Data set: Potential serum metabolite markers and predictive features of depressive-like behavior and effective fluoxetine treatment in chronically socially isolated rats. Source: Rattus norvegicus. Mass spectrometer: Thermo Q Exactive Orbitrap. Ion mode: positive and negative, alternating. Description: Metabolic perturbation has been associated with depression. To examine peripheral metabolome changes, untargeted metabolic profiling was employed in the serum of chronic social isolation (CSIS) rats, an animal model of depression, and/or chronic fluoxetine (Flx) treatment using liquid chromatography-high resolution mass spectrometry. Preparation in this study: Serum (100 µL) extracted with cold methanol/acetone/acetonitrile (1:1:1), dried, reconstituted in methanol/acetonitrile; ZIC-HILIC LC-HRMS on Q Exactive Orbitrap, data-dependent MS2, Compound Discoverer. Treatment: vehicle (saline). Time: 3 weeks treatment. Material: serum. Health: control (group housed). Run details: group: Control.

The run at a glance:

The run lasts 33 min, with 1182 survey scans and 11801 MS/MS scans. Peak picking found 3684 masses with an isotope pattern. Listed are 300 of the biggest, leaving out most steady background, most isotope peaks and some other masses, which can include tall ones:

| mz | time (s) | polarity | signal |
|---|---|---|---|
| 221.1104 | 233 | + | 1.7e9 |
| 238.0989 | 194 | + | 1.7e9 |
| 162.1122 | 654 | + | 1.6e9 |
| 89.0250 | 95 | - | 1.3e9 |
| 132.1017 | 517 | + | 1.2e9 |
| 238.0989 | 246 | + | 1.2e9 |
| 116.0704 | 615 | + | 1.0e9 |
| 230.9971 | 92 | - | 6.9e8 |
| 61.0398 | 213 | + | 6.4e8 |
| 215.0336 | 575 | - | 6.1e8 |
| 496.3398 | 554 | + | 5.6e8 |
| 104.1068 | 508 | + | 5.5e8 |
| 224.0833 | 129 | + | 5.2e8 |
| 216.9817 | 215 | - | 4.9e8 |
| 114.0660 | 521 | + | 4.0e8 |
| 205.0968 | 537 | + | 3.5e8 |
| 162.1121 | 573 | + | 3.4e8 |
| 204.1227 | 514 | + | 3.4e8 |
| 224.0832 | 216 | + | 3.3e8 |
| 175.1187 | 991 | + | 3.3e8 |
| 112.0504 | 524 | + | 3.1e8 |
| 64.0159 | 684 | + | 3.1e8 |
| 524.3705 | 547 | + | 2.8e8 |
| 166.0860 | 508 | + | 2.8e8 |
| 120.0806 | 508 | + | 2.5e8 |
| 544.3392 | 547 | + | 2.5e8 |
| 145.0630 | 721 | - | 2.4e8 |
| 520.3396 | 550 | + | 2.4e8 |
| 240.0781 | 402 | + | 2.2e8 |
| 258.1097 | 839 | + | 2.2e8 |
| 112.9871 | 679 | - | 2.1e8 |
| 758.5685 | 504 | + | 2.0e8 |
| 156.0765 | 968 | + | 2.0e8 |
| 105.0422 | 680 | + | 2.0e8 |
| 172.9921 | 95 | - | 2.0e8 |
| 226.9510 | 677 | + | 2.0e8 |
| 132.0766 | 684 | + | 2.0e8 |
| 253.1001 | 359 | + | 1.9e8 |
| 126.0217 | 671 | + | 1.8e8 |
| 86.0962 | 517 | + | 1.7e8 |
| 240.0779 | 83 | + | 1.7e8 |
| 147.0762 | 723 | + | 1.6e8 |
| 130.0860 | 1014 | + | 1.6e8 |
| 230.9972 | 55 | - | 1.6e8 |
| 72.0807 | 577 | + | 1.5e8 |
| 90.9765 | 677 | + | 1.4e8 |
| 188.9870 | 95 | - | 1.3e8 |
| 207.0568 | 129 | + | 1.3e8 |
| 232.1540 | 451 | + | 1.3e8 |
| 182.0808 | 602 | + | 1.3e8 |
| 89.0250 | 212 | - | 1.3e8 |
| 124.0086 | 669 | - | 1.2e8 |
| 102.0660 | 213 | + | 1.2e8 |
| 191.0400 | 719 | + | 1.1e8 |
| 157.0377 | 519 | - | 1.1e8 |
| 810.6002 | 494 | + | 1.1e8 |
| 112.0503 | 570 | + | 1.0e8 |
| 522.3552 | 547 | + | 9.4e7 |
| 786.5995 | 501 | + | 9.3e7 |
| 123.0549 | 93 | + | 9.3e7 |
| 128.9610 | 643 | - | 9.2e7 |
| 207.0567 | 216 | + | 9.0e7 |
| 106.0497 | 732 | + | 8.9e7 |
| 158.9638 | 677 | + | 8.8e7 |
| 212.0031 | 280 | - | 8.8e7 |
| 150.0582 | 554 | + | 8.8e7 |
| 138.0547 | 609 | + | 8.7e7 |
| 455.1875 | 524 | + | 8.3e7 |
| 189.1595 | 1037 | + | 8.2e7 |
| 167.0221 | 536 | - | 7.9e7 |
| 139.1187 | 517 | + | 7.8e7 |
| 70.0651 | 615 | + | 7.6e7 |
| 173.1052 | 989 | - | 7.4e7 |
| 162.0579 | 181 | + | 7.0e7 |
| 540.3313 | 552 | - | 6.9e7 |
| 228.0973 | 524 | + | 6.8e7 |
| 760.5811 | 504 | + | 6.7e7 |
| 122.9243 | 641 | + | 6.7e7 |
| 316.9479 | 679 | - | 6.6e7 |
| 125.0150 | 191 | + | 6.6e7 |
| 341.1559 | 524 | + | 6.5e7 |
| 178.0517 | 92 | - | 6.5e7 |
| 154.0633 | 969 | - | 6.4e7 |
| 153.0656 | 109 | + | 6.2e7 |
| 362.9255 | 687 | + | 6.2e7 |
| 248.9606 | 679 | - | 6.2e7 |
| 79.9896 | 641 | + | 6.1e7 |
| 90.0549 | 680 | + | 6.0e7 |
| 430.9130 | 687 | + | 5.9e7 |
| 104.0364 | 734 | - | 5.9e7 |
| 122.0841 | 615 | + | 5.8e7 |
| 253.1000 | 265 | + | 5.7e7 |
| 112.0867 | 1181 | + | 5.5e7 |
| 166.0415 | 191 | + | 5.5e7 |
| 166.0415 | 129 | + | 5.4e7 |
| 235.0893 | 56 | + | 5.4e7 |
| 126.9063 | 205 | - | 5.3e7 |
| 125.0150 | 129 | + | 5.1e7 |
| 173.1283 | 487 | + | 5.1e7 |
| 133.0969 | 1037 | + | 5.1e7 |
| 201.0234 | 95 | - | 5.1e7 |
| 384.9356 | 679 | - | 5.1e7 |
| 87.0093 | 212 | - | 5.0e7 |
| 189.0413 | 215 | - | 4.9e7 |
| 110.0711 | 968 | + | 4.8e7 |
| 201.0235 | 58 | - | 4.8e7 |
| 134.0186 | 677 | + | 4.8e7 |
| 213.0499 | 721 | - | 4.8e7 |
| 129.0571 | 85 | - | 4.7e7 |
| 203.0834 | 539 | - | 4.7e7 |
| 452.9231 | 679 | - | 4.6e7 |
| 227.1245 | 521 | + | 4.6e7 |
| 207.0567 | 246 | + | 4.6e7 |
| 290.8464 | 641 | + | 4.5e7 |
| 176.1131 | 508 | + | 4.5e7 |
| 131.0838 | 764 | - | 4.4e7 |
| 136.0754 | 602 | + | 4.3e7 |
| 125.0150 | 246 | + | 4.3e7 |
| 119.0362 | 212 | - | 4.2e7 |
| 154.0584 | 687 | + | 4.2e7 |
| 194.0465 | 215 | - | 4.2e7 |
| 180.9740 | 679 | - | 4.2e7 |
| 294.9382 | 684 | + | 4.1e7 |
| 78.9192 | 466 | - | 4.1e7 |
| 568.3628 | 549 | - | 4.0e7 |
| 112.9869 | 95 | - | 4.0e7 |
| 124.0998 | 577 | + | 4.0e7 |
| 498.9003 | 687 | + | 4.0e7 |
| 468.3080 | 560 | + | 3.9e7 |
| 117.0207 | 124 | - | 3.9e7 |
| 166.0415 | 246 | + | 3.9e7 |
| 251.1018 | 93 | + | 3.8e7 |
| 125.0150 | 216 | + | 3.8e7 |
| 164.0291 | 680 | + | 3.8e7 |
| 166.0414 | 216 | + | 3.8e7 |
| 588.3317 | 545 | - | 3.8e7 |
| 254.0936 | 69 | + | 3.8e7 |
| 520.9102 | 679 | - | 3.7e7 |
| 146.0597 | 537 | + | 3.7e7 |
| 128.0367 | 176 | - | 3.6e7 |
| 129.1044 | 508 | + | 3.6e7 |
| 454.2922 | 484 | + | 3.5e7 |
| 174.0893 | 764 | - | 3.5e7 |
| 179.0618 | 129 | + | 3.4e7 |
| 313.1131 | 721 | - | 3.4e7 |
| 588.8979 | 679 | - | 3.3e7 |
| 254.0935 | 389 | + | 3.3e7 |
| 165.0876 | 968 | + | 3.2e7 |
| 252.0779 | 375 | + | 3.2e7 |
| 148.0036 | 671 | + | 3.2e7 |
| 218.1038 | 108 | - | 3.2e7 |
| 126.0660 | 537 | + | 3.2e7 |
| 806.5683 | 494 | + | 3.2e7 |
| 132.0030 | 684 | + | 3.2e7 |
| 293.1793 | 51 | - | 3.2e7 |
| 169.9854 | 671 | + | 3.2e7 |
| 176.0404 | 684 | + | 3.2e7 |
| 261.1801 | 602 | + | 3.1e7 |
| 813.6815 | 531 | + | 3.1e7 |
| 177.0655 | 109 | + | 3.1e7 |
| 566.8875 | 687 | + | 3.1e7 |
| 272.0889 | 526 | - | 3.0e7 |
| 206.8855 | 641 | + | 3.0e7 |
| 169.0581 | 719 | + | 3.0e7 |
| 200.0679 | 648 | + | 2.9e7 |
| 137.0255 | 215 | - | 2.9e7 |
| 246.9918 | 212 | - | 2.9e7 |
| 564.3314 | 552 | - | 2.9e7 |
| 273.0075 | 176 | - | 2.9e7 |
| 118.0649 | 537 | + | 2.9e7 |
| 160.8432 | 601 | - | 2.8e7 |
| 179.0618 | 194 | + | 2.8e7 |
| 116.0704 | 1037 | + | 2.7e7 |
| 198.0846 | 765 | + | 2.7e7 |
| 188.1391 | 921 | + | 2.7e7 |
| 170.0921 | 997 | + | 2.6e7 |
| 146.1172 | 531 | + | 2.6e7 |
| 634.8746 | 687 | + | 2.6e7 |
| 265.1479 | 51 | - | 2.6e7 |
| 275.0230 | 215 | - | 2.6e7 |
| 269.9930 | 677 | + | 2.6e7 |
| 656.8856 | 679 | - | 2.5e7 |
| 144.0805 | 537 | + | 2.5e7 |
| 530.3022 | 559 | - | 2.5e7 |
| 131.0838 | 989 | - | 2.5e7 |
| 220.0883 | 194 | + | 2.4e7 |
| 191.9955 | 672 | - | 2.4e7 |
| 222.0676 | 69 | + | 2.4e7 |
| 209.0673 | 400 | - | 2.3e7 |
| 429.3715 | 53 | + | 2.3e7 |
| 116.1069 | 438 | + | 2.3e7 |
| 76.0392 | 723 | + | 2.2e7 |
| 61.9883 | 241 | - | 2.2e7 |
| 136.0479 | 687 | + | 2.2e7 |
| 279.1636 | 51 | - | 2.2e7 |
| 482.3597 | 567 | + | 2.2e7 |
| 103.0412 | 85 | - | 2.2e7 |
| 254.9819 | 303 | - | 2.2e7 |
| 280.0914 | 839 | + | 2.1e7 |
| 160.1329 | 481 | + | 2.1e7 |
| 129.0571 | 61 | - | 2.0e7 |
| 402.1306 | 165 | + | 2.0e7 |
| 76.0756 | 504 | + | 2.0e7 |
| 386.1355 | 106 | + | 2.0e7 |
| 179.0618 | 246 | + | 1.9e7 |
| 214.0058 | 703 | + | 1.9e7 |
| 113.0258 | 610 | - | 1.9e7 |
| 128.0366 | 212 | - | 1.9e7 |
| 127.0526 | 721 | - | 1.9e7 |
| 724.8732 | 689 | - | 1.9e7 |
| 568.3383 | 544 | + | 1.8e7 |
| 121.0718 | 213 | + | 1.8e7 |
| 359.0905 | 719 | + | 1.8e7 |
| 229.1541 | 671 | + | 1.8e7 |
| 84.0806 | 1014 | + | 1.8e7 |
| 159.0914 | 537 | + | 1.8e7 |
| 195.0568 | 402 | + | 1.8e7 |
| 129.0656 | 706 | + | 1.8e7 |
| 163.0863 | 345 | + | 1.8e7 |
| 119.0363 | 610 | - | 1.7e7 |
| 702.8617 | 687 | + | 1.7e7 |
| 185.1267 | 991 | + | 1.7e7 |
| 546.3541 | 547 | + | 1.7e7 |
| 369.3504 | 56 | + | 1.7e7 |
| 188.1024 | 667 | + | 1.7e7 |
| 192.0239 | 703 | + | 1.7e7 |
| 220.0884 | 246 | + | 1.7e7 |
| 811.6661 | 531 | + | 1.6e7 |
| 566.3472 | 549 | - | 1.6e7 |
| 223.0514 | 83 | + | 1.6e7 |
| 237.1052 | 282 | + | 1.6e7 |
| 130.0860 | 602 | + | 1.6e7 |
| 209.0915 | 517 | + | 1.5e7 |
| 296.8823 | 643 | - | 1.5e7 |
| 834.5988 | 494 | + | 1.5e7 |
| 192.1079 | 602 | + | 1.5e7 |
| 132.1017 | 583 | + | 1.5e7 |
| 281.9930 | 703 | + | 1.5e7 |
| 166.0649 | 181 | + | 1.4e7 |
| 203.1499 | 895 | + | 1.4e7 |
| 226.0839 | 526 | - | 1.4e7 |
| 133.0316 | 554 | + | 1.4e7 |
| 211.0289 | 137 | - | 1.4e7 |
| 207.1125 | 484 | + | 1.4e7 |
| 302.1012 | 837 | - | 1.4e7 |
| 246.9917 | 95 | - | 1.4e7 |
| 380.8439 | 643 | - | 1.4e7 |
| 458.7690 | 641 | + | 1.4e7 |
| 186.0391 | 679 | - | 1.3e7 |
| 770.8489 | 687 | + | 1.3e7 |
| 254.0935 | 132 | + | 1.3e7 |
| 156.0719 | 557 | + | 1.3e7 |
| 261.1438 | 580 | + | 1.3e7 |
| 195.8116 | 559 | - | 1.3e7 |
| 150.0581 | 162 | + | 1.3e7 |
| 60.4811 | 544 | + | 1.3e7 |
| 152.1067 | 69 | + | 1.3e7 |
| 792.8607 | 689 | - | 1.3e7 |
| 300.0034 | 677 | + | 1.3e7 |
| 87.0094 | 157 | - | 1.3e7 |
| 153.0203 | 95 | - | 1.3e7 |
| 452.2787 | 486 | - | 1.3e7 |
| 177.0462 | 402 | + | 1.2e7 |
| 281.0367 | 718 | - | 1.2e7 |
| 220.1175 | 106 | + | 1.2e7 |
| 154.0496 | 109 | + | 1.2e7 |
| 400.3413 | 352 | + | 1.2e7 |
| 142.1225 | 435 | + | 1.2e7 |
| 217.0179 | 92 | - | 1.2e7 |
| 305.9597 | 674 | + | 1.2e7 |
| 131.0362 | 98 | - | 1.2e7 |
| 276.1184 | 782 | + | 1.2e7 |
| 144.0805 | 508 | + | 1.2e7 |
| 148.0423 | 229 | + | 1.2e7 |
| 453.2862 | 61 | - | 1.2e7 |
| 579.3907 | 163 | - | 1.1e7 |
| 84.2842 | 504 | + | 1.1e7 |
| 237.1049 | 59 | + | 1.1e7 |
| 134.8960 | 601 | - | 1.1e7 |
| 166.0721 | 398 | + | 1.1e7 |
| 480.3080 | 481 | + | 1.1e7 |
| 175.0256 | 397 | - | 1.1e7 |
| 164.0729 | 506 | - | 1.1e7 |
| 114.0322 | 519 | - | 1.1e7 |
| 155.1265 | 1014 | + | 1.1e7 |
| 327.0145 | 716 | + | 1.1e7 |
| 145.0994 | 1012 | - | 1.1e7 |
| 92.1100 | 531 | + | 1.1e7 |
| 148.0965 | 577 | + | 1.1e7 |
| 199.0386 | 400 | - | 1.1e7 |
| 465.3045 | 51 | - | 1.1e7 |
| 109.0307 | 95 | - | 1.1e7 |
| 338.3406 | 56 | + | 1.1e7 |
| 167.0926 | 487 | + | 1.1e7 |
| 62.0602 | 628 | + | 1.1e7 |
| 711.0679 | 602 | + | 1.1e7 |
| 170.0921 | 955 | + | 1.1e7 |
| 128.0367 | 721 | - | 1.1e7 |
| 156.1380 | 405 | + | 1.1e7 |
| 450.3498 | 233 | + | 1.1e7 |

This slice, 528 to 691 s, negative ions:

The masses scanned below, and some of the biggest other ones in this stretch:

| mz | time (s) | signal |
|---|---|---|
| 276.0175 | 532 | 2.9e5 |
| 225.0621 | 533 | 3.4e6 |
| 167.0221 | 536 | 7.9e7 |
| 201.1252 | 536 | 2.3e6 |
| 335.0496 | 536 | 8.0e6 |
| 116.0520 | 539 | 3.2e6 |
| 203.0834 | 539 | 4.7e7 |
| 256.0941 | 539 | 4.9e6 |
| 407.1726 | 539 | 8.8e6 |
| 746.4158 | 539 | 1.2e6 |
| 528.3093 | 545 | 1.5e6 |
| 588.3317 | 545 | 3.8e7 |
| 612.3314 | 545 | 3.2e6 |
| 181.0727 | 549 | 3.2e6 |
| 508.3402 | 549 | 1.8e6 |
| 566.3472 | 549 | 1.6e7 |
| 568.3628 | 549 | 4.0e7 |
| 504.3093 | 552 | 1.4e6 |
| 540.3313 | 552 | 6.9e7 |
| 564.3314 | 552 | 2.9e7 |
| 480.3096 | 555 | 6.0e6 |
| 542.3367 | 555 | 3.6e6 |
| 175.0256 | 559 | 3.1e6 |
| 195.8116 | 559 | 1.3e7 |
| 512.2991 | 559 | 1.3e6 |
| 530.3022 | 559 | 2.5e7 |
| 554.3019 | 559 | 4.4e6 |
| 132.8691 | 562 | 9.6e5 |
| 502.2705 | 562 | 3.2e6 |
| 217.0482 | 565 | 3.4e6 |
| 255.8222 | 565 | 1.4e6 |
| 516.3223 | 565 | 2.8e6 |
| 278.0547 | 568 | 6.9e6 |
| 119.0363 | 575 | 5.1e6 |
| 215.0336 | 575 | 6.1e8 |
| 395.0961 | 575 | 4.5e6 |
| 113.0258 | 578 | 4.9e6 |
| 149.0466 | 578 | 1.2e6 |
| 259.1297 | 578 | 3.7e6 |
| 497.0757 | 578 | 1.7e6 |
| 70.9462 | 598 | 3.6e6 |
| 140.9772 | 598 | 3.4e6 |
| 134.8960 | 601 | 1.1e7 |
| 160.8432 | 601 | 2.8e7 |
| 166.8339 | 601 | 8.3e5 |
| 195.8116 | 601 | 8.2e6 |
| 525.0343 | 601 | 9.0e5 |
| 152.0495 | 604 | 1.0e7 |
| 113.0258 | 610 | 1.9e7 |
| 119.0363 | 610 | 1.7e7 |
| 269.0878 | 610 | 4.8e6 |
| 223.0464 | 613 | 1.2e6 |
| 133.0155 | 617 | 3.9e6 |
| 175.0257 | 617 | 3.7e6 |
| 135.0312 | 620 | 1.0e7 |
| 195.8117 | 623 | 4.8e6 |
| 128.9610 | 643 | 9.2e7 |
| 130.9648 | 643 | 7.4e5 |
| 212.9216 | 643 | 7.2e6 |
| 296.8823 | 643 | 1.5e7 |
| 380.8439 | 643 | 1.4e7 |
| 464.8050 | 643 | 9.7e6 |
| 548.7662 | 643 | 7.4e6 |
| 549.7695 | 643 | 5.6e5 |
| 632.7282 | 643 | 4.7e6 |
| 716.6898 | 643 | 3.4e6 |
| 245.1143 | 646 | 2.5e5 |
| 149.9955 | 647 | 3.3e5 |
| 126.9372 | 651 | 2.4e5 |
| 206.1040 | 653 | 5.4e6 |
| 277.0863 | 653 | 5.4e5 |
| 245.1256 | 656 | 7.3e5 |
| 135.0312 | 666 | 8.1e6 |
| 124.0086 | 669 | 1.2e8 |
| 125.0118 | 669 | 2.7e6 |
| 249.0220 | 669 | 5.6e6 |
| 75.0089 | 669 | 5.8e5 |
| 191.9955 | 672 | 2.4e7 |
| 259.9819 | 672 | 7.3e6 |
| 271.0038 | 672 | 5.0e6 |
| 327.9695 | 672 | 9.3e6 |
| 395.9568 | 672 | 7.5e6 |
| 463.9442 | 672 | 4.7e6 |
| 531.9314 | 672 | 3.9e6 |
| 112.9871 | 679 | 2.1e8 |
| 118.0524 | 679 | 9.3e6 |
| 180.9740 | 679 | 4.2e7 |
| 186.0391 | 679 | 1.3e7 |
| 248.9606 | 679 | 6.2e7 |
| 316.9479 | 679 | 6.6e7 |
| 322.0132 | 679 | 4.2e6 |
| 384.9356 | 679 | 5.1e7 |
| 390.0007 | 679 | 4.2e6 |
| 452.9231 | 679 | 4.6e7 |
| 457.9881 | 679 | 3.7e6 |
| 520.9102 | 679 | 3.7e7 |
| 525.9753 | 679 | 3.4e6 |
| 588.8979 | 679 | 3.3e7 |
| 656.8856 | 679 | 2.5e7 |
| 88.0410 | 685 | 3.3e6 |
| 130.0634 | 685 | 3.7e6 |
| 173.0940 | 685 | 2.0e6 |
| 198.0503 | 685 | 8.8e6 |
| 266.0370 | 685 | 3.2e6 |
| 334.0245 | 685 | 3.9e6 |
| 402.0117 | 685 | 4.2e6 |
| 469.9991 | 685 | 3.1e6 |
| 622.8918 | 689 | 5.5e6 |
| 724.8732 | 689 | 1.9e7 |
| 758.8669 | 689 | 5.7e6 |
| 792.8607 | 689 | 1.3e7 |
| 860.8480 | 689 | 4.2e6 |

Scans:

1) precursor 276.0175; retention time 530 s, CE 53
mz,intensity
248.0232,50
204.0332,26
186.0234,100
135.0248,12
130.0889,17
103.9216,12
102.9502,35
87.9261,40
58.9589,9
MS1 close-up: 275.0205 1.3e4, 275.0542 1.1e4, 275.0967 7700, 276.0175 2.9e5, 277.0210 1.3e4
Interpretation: Reads as iron adduct ion (FeC8H14NO6-).

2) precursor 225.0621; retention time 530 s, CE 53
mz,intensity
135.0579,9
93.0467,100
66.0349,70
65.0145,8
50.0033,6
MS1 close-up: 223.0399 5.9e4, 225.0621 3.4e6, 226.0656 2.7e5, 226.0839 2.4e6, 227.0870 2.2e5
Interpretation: Tentative formulas, best first: C8H9N4O4-, score 0.30.

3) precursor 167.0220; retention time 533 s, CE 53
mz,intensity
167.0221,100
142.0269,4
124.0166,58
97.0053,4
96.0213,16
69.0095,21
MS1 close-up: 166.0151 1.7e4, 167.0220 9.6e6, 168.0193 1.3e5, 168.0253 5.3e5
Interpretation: Precursor loses HNCO to 124.0166.

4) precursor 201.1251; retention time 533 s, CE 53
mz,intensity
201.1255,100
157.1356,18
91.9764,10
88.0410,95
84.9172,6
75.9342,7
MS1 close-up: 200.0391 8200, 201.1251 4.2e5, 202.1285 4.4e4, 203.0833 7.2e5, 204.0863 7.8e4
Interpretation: Ion C9H17N2O3-, likely [M-H]- of C9H18N2O3; structure open.
Ranked candidates for C9H18N2O3 [M-H]-:
Leu-ala, CC(C)CC(N)C(=O)NC(C)C(=O)O: 11%
something else: 89%
Peaks:
m/z 201.1255 precursor
m/z 157.1356 C8H17N2O-
m/z 88.0410 C3H6NO2-

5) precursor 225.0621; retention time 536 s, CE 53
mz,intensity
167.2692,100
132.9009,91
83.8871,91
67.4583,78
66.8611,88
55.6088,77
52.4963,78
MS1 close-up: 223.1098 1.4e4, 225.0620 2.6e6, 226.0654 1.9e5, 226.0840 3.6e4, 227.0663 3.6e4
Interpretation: Tentative composition C8H9N4O4-. This ion alone may not settle the call. Some main peaks are unassigned, so the spectrum may be mixed.

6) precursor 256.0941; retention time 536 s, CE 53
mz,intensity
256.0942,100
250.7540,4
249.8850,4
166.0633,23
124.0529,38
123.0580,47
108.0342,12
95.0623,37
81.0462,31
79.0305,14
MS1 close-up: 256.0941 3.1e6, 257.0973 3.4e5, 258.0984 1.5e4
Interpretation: Tentatively 5-Methylcytidine, Cc1cn(C2OC(CO)C(O)C2O)c(=O)nc1N (C10H15N3O5, [M-H]-).
Ranked candidates for C10H15N3O5 [M-H]-:
5-Methylcytidine, Cc1cn(C2OC(CO)C(O)C2O)c(=O)nc1N: 67%
Cc1cn(C2OCC(O)C(O)C2O)c(=O)nc1N: 5%
something else: 28%
Peaks:
m/z 256.0942 precursor
m/z 166.0633 C7H8N3O2-
m/z 124.0529 C5H6N3O-
m/z 108.0342 C5H4N2O-•
m/z 95.0623 C5H7N2-
m/z 81.0462 C4H5N2-
m/z 79.0305 C4H3N2-

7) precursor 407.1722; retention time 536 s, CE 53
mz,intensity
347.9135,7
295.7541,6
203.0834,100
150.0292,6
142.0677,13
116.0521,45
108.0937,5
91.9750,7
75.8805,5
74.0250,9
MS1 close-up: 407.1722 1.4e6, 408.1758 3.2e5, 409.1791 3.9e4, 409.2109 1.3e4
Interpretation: Composition C22H23N4O4-; not identified further. This ion alone may not settle the call.
Peaks:
m/z 203.0834 C11H11N2O2-
m/z 142.0677 C10H8N-
m/z 74.0250 C2H4NO2-

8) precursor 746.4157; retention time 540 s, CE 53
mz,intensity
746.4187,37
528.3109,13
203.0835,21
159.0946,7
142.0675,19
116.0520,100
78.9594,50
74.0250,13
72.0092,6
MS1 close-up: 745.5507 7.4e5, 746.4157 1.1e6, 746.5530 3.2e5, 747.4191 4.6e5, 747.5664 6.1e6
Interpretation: No confident match or formula.

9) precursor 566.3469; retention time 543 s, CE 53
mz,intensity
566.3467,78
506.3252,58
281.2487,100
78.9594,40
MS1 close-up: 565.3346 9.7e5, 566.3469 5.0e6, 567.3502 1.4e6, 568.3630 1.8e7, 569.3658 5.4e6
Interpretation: LPC 18:1, C26H52NO7P, [M+HCOO]-; lysophosphatidylcholine by its class-specific fragments. Double-bond position and branching are not determined.
Peaks:
m/z 566.3467 precursor
m/z 506.3252 C25H49NO7P-
m/z 281.2487 C18H33O2-
m/z 78.9594 O3P-

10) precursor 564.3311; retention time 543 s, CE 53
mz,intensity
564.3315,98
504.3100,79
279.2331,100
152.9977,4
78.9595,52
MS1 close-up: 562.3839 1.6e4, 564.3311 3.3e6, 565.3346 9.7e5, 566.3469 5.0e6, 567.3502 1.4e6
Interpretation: Fragments are those of a lysophosphatidylcholine. Mass fits LPC 18:2, C26H50NO7P, as [M+HCOO]-.
Peaks:
m/z 564.3315 precursor
m/z 504.3100 C25H47NO7P-
m/z 279.2331 C18H31O2-
m/z 78.9595 O3P-

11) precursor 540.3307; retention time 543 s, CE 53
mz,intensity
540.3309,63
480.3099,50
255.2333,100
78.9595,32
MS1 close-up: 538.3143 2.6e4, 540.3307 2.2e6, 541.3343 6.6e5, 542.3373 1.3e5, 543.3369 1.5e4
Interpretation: Lipid: LPC 16:0 (C24H50NO7P, [M+HCOO]-).
Peaks:
m/z 540.3309 precursor
m/z 480.3099 C23H47NO7P-
m/z 255.2333 C16H31O2-
m/z 78.9595 O3P-

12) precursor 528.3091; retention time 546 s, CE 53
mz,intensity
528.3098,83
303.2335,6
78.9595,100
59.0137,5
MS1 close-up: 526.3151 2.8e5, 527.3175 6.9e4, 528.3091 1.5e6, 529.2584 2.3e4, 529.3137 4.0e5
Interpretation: Ion C27H47NO7P-, likely [M-H]- of C27H48NO7P; structure open.
Peaks:
m/z 528.3098 precursor
m/z 303.2335 C20H31O2-
m/z 78.9595 O3P-
m/z 59.0137 C2H3O2-

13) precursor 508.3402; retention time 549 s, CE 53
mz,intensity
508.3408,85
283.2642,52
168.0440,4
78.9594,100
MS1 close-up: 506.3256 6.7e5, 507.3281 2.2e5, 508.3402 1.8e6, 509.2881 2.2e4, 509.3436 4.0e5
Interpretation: Ion C25H51NO7P-, likely [M-H]- of C25H52NO7P; structure open. Class: Glycerophospholipids.
Ranked candidates for C25H52NO7P [M-H]-:
CCCCCCCCCCCCCCCCCC(=O)OCC(O)COP(=O)(O)OCCN(C)C: 49%
1-O-(2-methoxy-4Z-hexadecenyl)-glycero-3-phosphocholine, CCCCCCCCCCCC=CCC(COCC(O)COP(=O)([O-])OCC[N+](C)(C)C)OC: 13%
something else: 38%
Peaks:
m/z 508.3408 precursor
m/z 283.2642 C18H35O2-
m/z 168.0440 C4H11NO4P-
m/z 78.9594 O3P-

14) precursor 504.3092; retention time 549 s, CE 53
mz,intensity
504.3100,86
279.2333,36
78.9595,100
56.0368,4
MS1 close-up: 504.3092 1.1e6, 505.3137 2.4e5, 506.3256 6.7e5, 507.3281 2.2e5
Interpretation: Elutes with scan 10, which has this ion among its fragments, so it may be a piece formed before the scan. From this scan alone: Tentative composition C25H47NO7P-.
Peaks:
m/z 504.3100 precursor
m/z 279.2333 C18H31O2-
m/z 78.9595 O3P-

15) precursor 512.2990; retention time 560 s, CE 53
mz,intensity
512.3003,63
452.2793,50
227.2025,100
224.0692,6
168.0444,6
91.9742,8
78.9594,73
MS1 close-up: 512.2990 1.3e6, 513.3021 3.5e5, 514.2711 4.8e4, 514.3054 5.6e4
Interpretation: LPC 14:0, C22H46NO7P, [M+HCOO]-; lysophosphatidylcholine by its class-specific fragments.
Peaks:
m/z 512.3003 precursor
m/z 452.2793 C21H43NO7P-
m/z 227.2025 C14H27O2-
m/z 224.0692 C7H15NO5P-
m/z 168.0444 C4H11NO4P-
m/z 78.9594 O3P-

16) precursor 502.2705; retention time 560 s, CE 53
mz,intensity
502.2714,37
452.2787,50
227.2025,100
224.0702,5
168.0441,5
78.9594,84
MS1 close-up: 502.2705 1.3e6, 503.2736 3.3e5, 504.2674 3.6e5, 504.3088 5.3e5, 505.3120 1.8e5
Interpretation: Elutes with scan 15, and together they fit one molecule, C22H46NO7P, as [M+HCOO]- there and [M+Cl]- here. [M+Cl]- of LPC 14:0, C22H46NO7P.
Peaks:
m/z 502.2714 precursor
m/z 227.2025 C14H27O2-

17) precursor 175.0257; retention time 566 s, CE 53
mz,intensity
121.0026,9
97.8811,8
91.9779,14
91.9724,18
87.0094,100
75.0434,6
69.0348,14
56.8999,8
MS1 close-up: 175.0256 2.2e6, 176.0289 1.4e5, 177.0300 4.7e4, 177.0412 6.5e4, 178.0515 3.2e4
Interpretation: The ion at 87.0094 would be the monomer if this is a proton-bound dimer.

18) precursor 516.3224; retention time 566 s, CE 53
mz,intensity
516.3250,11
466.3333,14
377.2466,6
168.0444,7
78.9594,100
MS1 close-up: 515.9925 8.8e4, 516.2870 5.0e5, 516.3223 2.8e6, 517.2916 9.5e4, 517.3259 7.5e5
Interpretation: Tentative formulas, best first: C23H52NO7P2-, score 0.26.

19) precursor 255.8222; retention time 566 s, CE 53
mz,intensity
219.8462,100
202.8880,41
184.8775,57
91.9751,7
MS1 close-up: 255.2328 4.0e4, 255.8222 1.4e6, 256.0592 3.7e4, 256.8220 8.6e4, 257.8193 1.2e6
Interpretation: Likely inorganic or metal-containing ion.

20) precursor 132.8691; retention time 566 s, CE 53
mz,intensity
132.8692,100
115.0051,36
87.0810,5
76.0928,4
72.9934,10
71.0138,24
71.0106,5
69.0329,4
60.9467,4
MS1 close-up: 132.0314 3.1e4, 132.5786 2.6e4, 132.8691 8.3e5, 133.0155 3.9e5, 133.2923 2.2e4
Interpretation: Not annotated.

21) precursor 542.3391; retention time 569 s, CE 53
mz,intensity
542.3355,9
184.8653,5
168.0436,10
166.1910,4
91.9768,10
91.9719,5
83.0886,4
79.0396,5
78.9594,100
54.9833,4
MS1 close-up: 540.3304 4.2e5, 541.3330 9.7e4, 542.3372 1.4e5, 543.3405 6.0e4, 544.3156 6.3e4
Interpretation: Tentative composition C25H51NO9P-. The selected precursor is its M+2 isotope peak.

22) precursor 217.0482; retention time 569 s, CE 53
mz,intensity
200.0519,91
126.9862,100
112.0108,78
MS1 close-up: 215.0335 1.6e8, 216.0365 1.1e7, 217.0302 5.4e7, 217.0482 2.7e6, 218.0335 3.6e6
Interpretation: Tentative composition C6H14ClO6-. This scan alone may not settle the call. The spectrum may be mixed.

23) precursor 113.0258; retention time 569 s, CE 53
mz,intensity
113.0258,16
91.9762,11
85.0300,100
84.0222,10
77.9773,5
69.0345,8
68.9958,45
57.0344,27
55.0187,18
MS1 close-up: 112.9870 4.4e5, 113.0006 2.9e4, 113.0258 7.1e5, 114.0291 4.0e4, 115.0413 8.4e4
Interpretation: No confident match or formula.

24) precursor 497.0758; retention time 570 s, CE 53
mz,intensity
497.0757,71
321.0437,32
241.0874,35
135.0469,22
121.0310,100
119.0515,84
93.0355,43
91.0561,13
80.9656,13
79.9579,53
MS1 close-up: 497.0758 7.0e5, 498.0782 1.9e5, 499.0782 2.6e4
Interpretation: Tentative formulas, best first: C28H15F2N2O3S-, score 0.38.

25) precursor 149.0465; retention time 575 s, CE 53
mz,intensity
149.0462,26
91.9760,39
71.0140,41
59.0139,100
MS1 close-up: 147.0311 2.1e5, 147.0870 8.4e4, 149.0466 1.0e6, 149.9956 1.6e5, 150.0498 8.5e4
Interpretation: Composition C5H9O5-; not identified further.
Peaks:
m/z 149.0462 precursor
m/z 71.0140 C3H3O2-
m/z 59.0139 C2H3O2-

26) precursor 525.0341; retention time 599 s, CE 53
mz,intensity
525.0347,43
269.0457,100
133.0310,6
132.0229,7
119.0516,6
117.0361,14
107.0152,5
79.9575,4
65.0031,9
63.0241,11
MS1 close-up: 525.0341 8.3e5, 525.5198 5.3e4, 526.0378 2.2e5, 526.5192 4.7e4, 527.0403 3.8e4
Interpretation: Tentative composition C21H17O14S-.
Ranked candidates for C21H18O14S [M-H]-:
O=C(O)C1OC(Oc2cc(O)c3c(=O)c(-c4ccc(OS(=O)(=O)O)cc4)coc3c2)C(O)C(O)C1O: 8%
O=C(O)C1OC(Oc2cc(O)c3c(=O)cc(-c4ccc(OS(=O)(=O)O)cc4)oc3c2)C(O)C(O)C1O: 5%
O=C(O)C1OC(Oc2ccc(-c3coc4cc(OS(=O)(=O)O)cc(O)c4c3=O)cc2)C(O)C(O)C1O: 3%
something else: 84%
Peaks:
m/z 525.0347 precursor
m/z 269.0457 C15H9O5-
m/z 119.0516 C8H7O-
m/z 65.0031 C4HO-
m/z 63.0241 C5H3-

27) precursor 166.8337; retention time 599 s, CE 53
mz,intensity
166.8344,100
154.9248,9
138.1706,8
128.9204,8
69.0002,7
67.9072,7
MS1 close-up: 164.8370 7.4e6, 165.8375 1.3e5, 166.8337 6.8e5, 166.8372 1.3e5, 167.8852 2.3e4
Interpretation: Likely inorganic or metal-containing ion.

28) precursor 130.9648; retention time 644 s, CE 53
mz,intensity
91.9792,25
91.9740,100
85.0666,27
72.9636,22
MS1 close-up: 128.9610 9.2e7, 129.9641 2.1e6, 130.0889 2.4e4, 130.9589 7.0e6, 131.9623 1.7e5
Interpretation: Likely inorganic or metal-containing ion. The spectrum may be mixed.

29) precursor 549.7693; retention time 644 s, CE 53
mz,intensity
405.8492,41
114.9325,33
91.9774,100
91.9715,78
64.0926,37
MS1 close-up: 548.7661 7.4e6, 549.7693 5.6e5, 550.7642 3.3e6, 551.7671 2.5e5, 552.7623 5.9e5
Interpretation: Likely inorganic or metal-containing ion.

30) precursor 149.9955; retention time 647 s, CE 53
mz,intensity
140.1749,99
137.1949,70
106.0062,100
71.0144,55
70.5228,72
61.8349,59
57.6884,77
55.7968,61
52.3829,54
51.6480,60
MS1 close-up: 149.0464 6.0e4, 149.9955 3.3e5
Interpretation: Likely inorganic or metal-containing ion. This scan alone may not settle the call.

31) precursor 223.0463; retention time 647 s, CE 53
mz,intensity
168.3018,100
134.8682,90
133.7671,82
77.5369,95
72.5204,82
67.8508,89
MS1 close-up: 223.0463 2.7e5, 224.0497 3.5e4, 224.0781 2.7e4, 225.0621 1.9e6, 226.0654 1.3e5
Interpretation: Tentative composition C8H7N4O4-. This ion alone may not settle the call. Some main peaks are unassigned, so the spectrum may be mixed.

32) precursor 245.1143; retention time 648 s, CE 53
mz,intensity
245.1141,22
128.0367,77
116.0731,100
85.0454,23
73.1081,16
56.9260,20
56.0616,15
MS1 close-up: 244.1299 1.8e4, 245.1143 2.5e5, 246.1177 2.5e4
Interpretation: Composition C10H17N2O5-; not identified further. Class: Carboxylic acids and derivatives. This scan alone may not settle the call.
Peaks:
m/z 245.1141 precursor
m/z 128.0367 C5H6NO3-
m/z 116.0731 C5H10NO2-

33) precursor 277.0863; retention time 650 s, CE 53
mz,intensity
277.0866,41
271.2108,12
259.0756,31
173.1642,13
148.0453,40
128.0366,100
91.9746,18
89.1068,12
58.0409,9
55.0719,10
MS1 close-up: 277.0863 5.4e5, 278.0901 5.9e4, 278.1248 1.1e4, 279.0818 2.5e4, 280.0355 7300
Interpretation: Composition C10H17N2O5S-; not identified further. This scan alone may not settle the call.
Peaks:
m/z 277.0866 precursor
m/z 128.0366 C5H6NO3-

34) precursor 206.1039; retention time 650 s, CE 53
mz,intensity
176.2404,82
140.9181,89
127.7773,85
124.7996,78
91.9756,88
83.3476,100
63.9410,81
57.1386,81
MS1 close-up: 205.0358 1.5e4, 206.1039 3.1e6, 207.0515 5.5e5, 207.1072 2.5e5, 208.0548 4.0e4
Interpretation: Tentative composition C8H16NO5-. This scan alone may not settle the call. Some main peaks are unassigned, so the spectrum may be mixed.

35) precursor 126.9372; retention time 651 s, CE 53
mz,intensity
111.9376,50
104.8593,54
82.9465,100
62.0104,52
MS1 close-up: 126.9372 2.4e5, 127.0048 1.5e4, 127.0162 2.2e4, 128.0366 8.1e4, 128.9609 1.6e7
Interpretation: Likely inorganic or metal-containing ion.

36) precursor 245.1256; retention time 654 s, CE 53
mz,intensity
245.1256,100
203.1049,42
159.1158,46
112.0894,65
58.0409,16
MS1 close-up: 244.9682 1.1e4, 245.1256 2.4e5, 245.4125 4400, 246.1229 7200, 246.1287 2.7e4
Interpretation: Ion C9H17N4O4-, likely [M-H]- of C9H18N4O4; structure open.
Ranked candidates for C9H18N4O4 [M-H]-:
Octopine, CC(NC(CCCNC(=N)N)C(=O)O)C(=O)O: 25%
CC(O)C(=O)NC(CCCNC(=N)N)C(=O)O (in silico): 14%
5-carbamimidamido-2-(2-carboxyethylamino)pentanoic acid, N=C(N)NCCCC(NCCC(=O)O)C(=O)O: 7%
something else: 54%
Peaks:
m/z 245.1256 precursor
m/z 203.1049 C8H15N2O4-

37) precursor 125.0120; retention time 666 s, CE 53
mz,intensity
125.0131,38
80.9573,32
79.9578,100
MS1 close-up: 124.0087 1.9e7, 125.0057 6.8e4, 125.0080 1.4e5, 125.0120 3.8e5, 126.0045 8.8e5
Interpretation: Likely inorganic or metal-containing ion.

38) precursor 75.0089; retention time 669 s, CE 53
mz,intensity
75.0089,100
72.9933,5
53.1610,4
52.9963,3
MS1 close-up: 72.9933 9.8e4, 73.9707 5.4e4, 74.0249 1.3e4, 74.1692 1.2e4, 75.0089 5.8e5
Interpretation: Composition C2H3O3-; not identified further. This scan alone may not settle the call.

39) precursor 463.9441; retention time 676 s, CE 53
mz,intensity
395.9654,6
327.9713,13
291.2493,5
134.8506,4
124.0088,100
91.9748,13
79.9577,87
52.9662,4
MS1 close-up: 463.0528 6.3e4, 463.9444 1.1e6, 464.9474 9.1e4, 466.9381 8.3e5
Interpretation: Likely inorganic or metal-containing ion.

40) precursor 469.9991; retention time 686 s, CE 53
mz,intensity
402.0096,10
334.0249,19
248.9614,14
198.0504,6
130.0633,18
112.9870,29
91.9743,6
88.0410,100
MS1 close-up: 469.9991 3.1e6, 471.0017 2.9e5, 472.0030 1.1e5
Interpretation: Tentative formulas, best first: C12H12N3O15S-, score 0.08.

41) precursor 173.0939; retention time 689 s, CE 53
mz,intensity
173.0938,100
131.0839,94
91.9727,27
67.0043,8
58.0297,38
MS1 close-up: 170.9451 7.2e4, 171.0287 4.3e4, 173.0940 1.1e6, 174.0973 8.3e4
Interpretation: Composition C7H13N2O3-; not identified further.
Peaks:
m/z 173.0938 precursor
m/z 131.0839 C5H11N2O2-
m/z 58.0297 C2H4NO-

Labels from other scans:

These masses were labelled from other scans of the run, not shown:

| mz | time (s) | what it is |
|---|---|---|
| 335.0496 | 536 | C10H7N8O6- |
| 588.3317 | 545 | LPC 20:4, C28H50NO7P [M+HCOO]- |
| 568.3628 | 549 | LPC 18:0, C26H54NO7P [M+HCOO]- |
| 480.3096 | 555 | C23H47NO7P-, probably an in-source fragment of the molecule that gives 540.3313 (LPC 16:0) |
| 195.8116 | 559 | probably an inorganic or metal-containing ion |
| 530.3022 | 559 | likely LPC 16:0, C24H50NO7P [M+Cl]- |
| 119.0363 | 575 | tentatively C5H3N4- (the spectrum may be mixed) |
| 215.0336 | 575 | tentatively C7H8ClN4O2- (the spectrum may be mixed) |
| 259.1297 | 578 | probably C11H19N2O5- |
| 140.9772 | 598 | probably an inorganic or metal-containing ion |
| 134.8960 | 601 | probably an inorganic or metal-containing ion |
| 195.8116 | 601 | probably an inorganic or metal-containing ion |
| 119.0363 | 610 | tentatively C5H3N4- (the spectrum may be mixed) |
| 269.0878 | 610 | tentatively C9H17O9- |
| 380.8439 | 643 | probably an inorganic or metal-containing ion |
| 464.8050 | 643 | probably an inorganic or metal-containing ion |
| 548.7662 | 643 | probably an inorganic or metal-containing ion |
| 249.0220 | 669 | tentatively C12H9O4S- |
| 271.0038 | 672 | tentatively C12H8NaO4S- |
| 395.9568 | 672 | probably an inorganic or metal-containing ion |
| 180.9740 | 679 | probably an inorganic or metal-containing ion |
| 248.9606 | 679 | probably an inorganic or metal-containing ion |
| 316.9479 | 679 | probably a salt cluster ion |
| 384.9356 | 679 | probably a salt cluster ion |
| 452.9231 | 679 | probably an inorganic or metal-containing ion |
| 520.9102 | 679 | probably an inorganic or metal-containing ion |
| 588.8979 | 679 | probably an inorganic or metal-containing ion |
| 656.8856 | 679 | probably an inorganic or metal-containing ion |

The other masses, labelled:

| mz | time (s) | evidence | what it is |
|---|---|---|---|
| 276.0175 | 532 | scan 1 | probably an iron adduct ion |
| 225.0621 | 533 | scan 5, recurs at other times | tentatively C8H9N4O4- (the spectrum may be mixed) (perhaps background, or a peak's tail) |
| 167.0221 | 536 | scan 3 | no label |
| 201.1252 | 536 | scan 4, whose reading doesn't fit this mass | no label |
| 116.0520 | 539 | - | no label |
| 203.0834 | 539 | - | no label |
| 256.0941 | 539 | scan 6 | tentatively 5-Methylcytidine, C10H15N3O5 [M-H]- |
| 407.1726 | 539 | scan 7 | probably C22H23N4O4- |
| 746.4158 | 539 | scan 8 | no label |
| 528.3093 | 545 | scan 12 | probably C27H48NO7P [M-H]- |
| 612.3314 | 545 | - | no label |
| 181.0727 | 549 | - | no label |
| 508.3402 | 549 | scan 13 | probably C25H52NO7P [M-H]- |
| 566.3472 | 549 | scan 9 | LPC 18:1, C26H52NO7P [M+HCOO]- |
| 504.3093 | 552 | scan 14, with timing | C25H47NO7P-, probably an in-source fragment of the molecule that gives 564.3314 (LPC 18:2) |
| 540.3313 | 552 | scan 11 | LPC 16:0, C24H50NO7P [M+HCOO]- |
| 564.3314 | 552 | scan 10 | LPC 18:2, C26H50NO7P [M+HCOO]- |
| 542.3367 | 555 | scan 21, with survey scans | probably an isotope peak of 540.3313 |
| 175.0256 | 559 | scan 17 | no label |
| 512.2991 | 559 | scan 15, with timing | probably [M+HCOO]- of the molecule that gives 502.2705 (LPC 14:0) |
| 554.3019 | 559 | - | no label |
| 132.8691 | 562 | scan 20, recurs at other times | no label (perhaps background, or a peak's tail) |
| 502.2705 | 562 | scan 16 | LPC 14:0, C22H46NO7P [M+Cl]- |
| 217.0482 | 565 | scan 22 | tentatively C6H14ClO6- (the spectrum may be mixed) |
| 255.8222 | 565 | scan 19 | probably an inorganic or metal-containing ion |
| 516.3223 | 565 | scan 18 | no label |
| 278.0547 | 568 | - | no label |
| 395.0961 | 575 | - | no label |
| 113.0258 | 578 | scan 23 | no label |
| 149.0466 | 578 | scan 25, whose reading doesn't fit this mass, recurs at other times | no label (perhaps background, or a peak's tail) |
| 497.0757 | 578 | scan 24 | no label |
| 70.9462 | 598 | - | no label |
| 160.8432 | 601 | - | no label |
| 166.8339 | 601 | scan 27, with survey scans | probably an isotope peak of 164.8371 |
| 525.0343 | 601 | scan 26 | tentatively C21H17O14S- |
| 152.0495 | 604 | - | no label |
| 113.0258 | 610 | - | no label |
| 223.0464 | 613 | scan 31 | tentatively C8H7N4O4- (the spectrum may be mixed) |
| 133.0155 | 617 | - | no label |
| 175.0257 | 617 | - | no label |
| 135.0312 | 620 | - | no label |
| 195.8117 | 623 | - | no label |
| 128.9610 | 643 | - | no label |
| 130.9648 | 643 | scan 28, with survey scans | probably an isotope peak of 128.9610 |
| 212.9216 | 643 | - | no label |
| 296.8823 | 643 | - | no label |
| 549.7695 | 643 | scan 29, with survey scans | probably an isotope peak of 548.7662 |
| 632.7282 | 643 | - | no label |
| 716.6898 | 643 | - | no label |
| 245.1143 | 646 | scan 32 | probably C10H17N2O5- |
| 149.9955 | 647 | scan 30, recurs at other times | probably an inorganic or metal-containing ion (perhaps background, or a peak's tail) |
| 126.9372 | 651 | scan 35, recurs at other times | probably an inorganic or metal-containing ion (perhaps background, or a peak's tail) |
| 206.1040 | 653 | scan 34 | tentatively C8H16NO5- (the spectrum may be mixed) |
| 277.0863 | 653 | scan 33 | probably C10H17N2O5S- |
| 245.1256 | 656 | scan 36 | probably C9H18N4O4 [M-H]- |
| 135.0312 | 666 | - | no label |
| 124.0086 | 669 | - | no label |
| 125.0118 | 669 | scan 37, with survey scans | probably an isotope peak of 124.0086 |
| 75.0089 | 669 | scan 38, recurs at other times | probably C2H3O3- (perhaps background, or a peak's tail) |
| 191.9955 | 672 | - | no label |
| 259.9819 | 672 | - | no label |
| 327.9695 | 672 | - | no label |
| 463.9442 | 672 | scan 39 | probably an inorganic or metal-containing ion |
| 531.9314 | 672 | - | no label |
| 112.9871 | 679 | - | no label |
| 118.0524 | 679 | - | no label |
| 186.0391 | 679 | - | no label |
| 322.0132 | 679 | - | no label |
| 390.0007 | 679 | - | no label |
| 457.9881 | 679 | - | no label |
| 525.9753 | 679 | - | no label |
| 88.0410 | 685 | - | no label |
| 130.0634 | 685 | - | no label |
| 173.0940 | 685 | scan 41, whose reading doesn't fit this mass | no label |
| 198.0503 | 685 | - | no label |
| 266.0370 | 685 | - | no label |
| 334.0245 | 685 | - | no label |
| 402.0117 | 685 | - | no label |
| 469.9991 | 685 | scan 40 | no label |
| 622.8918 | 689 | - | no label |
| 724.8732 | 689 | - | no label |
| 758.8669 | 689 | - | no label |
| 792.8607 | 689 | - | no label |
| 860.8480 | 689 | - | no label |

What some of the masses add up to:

- At 552 s, 2 masses probably come from one molecule, LPC 16:0 (C24H50NO7P): 540.3313 [M+HCOO]- and 480.3096 fragment.
- At 552 s, 2 masses probably come from one molecule, LPC 18:2 (C26H50NO7P): 564.3314 [M+HCOO]- and 504.3093 fragment.
- At 562 s, 2 masses probably come from one molecule, LPC 14:0 (C22H46NO7P): 502.2705 [M+Cl]- and 512.2991 [M+HCOO]-.